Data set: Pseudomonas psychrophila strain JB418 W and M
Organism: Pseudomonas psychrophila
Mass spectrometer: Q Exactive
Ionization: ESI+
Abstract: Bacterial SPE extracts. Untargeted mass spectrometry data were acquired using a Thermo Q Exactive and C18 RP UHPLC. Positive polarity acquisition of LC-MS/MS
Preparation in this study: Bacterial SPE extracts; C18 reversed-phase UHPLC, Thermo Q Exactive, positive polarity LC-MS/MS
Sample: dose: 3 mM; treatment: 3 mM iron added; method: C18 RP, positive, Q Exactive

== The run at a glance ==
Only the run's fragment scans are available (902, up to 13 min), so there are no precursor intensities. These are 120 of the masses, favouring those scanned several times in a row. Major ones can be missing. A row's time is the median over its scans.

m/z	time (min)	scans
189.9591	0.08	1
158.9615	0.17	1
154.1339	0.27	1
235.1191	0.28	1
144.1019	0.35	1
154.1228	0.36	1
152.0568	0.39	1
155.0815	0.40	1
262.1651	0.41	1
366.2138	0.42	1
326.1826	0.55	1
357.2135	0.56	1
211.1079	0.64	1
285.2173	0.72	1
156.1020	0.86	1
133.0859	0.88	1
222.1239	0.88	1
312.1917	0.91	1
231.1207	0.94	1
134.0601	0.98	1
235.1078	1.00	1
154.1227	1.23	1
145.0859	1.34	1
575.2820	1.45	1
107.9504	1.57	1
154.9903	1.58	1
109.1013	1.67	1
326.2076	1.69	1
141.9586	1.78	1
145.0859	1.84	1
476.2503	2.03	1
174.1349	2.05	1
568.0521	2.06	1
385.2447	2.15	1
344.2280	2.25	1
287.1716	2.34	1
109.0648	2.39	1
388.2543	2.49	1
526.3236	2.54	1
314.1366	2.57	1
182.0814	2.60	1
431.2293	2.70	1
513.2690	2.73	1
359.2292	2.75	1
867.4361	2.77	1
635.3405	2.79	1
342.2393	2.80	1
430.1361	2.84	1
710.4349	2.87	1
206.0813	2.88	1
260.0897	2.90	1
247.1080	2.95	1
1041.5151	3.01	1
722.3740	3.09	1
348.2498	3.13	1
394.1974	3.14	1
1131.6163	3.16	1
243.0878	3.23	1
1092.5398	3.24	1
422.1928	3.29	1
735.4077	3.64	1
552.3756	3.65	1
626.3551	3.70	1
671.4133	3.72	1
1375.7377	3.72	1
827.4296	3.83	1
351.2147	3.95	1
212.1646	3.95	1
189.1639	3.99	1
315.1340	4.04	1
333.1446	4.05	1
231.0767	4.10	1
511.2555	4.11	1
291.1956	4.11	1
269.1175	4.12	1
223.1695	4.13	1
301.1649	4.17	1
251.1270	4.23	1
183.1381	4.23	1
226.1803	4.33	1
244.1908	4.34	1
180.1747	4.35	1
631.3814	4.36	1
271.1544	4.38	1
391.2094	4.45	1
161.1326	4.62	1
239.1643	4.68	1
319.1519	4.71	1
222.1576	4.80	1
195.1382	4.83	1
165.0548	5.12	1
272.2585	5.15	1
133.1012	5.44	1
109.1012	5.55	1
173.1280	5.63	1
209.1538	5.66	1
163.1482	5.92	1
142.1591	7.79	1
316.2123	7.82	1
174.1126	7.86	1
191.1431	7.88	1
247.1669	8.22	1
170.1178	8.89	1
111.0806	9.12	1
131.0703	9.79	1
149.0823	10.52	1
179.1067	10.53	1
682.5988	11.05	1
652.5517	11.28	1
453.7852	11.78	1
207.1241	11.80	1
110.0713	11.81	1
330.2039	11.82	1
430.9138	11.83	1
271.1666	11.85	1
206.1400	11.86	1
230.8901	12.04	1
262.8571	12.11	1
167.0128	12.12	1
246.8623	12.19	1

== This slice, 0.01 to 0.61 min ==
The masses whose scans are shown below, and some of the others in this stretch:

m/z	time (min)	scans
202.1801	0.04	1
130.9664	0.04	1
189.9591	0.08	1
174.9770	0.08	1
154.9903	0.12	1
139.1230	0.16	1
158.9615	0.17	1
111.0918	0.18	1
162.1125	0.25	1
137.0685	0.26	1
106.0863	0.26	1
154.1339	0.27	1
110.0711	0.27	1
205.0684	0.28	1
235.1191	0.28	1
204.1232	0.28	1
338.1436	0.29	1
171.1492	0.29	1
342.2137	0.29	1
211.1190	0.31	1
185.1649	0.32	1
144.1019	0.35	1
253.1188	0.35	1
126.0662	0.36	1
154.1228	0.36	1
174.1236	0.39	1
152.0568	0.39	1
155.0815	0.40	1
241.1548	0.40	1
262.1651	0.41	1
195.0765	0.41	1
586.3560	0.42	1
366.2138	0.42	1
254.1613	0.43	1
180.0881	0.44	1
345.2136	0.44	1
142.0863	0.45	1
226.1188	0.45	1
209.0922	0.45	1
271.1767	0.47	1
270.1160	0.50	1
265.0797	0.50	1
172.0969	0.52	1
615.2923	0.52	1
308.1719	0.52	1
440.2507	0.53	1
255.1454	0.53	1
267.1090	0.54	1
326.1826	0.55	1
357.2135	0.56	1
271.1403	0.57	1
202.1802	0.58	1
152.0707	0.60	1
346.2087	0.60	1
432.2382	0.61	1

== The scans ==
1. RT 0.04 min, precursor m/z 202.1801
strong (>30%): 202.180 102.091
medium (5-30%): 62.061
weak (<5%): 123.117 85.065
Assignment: Fragment formulas: 123.117 C9H15+, 102.091 C5H12NO+, 85.065 C5H9O+, 62.061 C2H8NO+. C11H23NO2, seen as [M+H]+. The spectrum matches 4-Hydroxy-1-(2-hydroxyethyl)-2,2,6,6-tetramethylpiperidine, C(CO)N1C(C)(C)CC(O)CC1(C)C (MSI level 2). No standard was run, so an isomer is possible.

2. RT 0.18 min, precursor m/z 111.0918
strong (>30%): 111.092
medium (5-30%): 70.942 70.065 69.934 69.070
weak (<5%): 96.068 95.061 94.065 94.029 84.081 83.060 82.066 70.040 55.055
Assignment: The ion is C6H11N2+.

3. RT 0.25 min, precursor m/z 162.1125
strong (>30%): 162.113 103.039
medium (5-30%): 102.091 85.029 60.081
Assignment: Assigned ions: 103.039 C4H7O3+, 60.081 C3H10N+. The ion is C7H16NO3+.

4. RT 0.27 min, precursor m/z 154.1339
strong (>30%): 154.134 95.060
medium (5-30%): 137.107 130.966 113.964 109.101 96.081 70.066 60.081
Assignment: The ion is C8H16N3+.

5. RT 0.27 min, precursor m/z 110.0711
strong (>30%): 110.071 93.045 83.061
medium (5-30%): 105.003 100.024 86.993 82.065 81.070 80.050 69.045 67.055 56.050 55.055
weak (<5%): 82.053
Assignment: Assigned ions: 93.045 C5H5N2+, 83.061 C4H7N2+, 69.045 C3H5N2+, 56.050 C3H6N+, 55.055 C4H7+. The ion is C5H8N3+. May be an in-source fragment.

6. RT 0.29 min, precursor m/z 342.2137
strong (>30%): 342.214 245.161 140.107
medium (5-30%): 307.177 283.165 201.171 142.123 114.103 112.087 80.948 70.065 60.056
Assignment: C15H28N5O4+; most likely C15H27N5O4 as [M+H]+. No structure assigned. Class: Carboxylic acids and derivatives.

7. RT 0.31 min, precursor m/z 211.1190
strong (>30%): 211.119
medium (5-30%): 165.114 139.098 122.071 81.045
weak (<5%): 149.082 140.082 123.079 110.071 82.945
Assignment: Assigned product ions: 165.114 C8H13N4+, 149.082 C7H9N4+, 140.082 C6H10N3O+, 139.098 C6H11N4+, 122.071 C6H8N3+, 81.045 C4H5N2+. C9H15N4O2+; most likely C9H14N4O2 as [M+H]+. No structure assigned. Class: Diazines.
Chance of each structure for C9H14N4O2 [M+H]+: Cc1ncc(CNC(=O)C(C)O)c(N)n1 (in silico) (0.19); something else (0.81)

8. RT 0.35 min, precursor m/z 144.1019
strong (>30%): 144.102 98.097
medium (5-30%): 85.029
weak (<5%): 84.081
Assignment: The ion is C7H14NO2+.

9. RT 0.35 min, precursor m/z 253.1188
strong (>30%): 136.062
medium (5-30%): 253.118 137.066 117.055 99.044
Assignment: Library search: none. Formula: undetermined. Fragments with one fitting formula: 136.062 C5H6N5+, 117.055 C5H9O3+, 99.044 C5H7O2+. Commonly read as 136.062 (protonated adenine), though other structures fit.

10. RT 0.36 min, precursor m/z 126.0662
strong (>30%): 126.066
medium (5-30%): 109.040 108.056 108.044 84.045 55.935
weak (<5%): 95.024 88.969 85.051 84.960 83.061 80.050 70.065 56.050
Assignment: C5H8N3O+; most likely C5H7N3O as [M+H]+. No structure assigned.
Chance of each structure for C5H7N3O [M+H]+: 1-Methylcytosine, Cn1ccc(N)nc1=O (0.21); 3-Methylcytosine, Cn1c(N)ccnc1=O (0.10); 2-amino-1-methylpyrimidin-4-one, Cn1ccc(=O)nc1N (0.10); 2-amino-4-hydroxy-6-methylpyrimidine, Cc1cc(O)nc(N)n1 (0.07); something else (0.52)

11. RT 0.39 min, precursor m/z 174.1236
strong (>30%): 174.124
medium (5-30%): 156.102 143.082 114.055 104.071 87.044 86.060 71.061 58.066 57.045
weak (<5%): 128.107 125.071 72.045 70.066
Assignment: C7H16N3O2+; most likely C7H15N3O2 as [M+H]+. No structure assigned.
Chance of each structure for C7H15N3O2 [M+H]+: CN=C(NC)NCCCC(=O)O (in silico) (0.22); something else (0.78)

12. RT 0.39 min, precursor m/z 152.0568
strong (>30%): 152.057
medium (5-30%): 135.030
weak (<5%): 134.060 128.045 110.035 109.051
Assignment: Assigned ions: 135.030 C5H3N4O+, 110.035 C4H4N3O+, 109.051 C4H5N4+. The ion is C5H6N5O+. Class: Imidazopyrimidines.

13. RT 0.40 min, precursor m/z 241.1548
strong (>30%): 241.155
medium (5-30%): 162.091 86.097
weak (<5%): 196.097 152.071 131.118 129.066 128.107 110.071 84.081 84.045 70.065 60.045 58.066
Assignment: Fragment formulas: 162.091 C10H12NO+, 86.097 C5H12N+, 58.066 C3H8N+. Ion formula probably C12H21N2O3+.

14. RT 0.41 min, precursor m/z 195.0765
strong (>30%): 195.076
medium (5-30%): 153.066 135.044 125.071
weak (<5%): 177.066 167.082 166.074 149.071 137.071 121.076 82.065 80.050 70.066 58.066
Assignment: C9H11N2O3+; most likely C9H10N2O3 as [M+H]+. No structure assigned.

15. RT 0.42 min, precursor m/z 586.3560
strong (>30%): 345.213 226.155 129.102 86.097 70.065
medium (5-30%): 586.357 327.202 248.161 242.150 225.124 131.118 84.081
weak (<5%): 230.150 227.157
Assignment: C26H48N7O8+; most likely C26H47N7O8 as [M+H]+. No structure assigned.

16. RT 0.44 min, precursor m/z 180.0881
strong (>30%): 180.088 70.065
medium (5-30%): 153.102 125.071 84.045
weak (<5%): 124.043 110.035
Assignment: Assigned product ions: 125.071 C6H9N2O+, 110.035 C4H4N3O+, 84.045 C4H6NO+, 70.065 C4H8N+. C7H10N5O+; most likely C7H9N5O as [M+H]+. No structure assigned.
Chance of each structure for C7H9N5O [M+H]+: 2-ethylimino-3,4-dihydropurin-6-one, CCN=C1NC(=O)C2=NC=NC2N1 (0.13); 7-azido-4-methyl-1,4-diazabicyclo[4.2.0]oct-2-en-8-one, CN1C=CN2C(=O)C(N=[N+]=[N-])C2C1 (0.04); something else (0.83)

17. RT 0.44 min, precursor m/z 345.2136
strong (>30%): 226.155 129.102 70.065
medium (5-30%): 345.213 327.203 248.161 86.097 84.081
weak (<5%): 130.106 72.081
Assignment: Peaks explained: 226.155 C11H20N3O2+, 129.102 C6H13N2O+, 70.065 C4H8N+. C15H29N4O5+; most likely C15H28N4O5 as [M+H]+. No structure assigned.
Chance of each structure for C15H28N4O5 [M+H]+: Pro-Lys-Thr, CC(O)C(NC(=O)C(CCCCN)NC(=O)C1CCCN1)C(=O)O (0.46); something else (0.54)

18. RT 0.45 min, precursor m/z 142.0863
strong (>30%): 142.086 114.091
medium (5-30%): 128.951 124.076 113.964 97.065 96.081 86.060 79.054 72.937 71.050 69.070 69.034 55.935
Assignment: The ion is C7H12NO2+.

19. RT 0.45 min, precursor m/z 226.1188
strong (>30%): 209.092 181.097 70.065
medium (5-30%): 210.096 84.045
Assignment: C10H16N3O3+; most likely C10H15N3O3 as [M+H]+. No structure assigned. Class: Carboxylic acids and derivatives.
Chance of each structure for C10H15N3O3 [M+H]+: NC(=O)CCC1NC(=O)C2CCCN2C1=O (in silico) (0.20); NC(=O)C1CCC(=O)N2CCCC2C(=O)N1 (0.04); NC(=O)C1CCCN1C(=O)C1CCC(=O)N1 (0.03); something else (0.73)

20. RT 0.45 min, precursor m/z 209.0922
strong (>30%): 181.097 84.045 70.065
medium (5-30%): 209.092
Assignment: Elutes with scan 19, and together they fit one molecule, C10H15N3O3, as [M+H]+ there and [M+H-NH3]+ here. That would make the ion C10H13N2O3+.

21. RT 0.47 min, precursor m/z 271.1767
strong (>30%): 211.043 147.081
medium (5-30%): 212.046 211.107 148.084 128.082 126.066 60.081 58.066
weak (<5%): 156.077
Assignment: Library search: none. Formula: undetermined. Fragments with one fitting formula: 128.082 C5H10N3O+, 126.066 C5H8N3O+, 60.081 C3H10N+.

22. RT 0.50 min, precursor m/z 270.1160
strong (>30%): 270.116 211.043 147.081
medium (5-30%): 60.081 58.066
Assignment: Fragments: 211.043 C10H11O3S+, 147.081 C10H11O+, 60.081 C3H10N+, 58.066 C3H8N+. The ion is C13H20NO3S+.

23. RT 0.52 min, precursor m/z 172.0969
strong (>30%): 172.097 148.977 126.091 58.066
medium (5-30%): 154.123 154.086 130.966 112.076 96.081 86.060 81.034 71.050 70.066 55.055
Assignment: Peaks explained: 154.086 C8H12NO2+, 126.091 C7H12NO+, 58.066 C3H8N+. The ion is C8H14NO3+.

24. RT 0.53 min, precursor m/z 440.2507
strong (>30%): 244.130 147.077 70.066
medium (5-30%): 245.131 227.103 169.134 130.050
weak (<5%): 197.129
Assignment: C20H34N5O6+; most likely C20H33N5O6 as [M+H]+. No structure assigned.
Chance of each structure for C20H33N5O6 [M+H]+: CC(C)C(NC(=O)C1CCCN1)C(=O)N1CCCC1C(=O)NC(CCC(N)=O)C(=O)O (in silico) (0.22); something else (0.78)

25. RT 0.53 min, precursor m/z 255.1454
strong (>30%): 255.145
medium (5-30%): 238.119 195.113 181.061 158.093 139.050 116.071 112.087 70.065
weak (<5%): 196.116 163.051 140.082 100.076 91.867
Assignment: C11H19N4O3+; most likely C11H18N4O3 as [M+H]+. No structure assigned.

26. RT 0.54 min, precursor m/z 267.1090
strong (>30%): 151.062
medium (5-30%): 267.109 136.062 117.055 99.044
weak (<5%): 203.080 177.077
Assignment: Assigned ions: 151.062 C6H7N4O+, 117.055 C5H9O3+. C11H15N4O4+; most likely C11H14N4O4 as [M+H]+. No structure assigned.
Chance of each structure for C11H14N4O4 [M+H]+: Nc1nc2c(ccn2C2CC(O)C(CO)O2)c(=O)[nH]1 (0.23); something else (0.77)

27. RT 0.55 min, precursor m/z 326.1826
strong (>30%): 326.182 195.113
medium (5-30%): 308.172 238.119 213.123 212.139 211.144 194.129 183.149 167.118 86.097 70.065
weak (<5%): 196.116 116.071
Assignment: Ion formula probably C14H24N5O4+.

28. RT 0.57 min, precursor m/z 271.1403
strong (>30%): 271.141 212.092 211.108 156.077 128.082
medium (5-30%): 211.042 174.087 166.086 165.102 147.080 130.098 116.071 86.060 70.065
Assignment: Assigned ions: 212.092 C10H14NO4+, 211.108 C10H15N2O3+, 156.077 C6H10N3O2+, 128.082 C5H10N3O+. C11H19N4O4+; most likely C11H18N4O4 as [M+H]+. No structure assigned.
Chance of each structure for C11H18N4O4 [M+H]+: N=C(N)NCCCC(=O)C(=O)N1CCCC1C(=O)O (in silico) (0.19); something else (0.81)

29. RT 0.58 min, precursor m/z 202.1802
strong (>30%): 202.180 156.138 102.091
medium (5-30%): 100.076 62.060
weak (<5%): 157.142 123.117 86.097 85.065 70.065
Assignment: The ion is C11H24NO2+.

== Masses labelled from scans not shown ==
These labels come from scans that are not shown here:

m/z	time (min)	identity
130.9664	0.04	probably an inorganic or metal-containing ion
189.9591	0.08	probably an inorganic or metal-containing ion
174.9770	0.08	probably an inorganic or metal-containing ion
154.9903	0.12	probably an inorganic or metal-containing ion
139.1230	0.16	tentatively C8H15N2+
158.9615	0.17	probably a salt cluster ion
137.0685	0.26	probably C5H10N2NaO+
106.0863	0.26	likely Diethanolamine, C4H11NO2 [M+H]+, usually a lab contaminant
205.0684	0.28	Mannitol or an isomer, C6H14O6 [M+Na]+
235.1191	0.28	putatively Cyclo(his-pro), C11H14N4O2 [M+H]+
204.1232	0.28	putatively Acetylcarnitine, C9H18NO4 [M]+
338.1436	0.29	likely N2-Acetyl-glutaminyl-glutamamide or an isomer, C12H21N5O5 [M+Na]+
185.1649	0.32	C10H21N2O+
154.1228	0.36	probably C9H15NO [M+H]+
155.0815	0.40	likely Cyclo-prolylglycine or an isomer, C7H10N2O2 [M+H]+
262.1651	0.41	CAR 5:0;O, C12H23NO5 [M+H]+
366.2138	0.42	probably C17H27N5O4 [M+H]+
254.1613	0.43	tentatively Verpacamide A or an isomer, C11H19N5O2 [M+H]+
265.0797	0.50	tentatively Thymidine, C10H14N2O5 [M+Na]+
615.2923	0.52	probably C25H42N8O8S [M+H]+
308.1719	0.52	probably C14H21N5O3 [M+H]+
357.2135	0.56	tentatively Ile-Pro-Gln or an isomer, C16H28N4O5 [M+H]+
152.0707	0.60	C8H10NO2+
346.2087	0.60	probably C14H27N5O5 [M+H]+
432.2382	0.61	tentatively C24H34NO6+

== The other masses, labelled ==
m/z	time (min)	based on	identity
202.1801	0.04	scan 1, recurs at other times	putatively 4-Hydroxy-1-(2-hydroxyethyl)-2,2,6,6-tetramethylpiperidine, C11H23NO2 [M+H]+, usually a lab contaminant (perhaps background, or a peak's tail)
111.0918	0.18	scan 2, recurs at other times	C6H11N2+ (perhaps background, or a peak's tail)
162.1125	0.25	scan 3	C7H16NO3+
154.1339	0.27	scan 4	C8H16N3+
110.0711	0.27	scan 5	C5H8N3+
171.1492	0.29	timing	probably [M+NH4]+ of the molecule that gives 154.1228 (C9H15NO)
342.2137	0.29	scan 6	probably C15H27N5O4 [M+H]+
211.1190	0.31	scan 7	probably C9H14N4O2 [M+H]+
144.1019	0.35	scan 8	C7H14NO2+
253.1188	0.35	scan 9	not assigned
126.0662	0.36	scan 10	probably C5H7N3O [M+H]+
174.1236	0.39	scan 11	probably C7H15N3O2 [M+H]+
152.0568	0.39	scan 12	C5H6N5O+
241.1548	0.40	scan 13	tentatively C12H21N2O3+
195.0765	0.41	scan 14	probably C9H10N2O3 [M+H]+
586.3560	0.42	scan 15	probably C26H47N7O8 [M+H]+
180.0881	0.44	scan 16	probably C7H9N5O [M+H]+
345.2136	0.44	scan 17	probably C15H28N4O5 [M+H]+
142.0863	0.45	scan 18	C7H12NO2+
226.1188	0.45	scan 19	probably C10H15N3O3 [M+H]+
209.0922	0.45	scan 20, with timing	probably [M+H-NH3]+ of the molecule that gives 226.1188 (C10H15N3O3)
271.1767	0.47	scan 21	not assigned
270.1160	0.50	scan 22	C13H20NO3S+
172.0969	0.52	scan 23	C8H14NO3+
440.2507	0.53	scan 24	probably C20H33N5O6 [M+H]+
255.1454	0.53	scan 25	probably C11H18N4O3 [M+H]+
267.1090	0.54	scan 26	probably C11H14N4O4 [M+H]+
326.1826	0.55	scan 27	tentatively C14H24N5O4+
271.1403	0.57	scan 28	probably C11H18N4O4 [M+H]+
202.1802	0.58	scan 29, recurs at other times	C11H24NO2+ (perhaps background, or a peak's tail)

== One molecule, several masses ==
- At 0.36 min, 2 masses probably come from one molecule, C9H15NO: 154.1228 [M+H]+ and 171.1492 [M+NH4]+.
- At 0.45 min, 2 masses probably come from one molecule, C10H15N3O3: 226.1188 [M+H]+ and 209.0922 [M+H-NH3]+.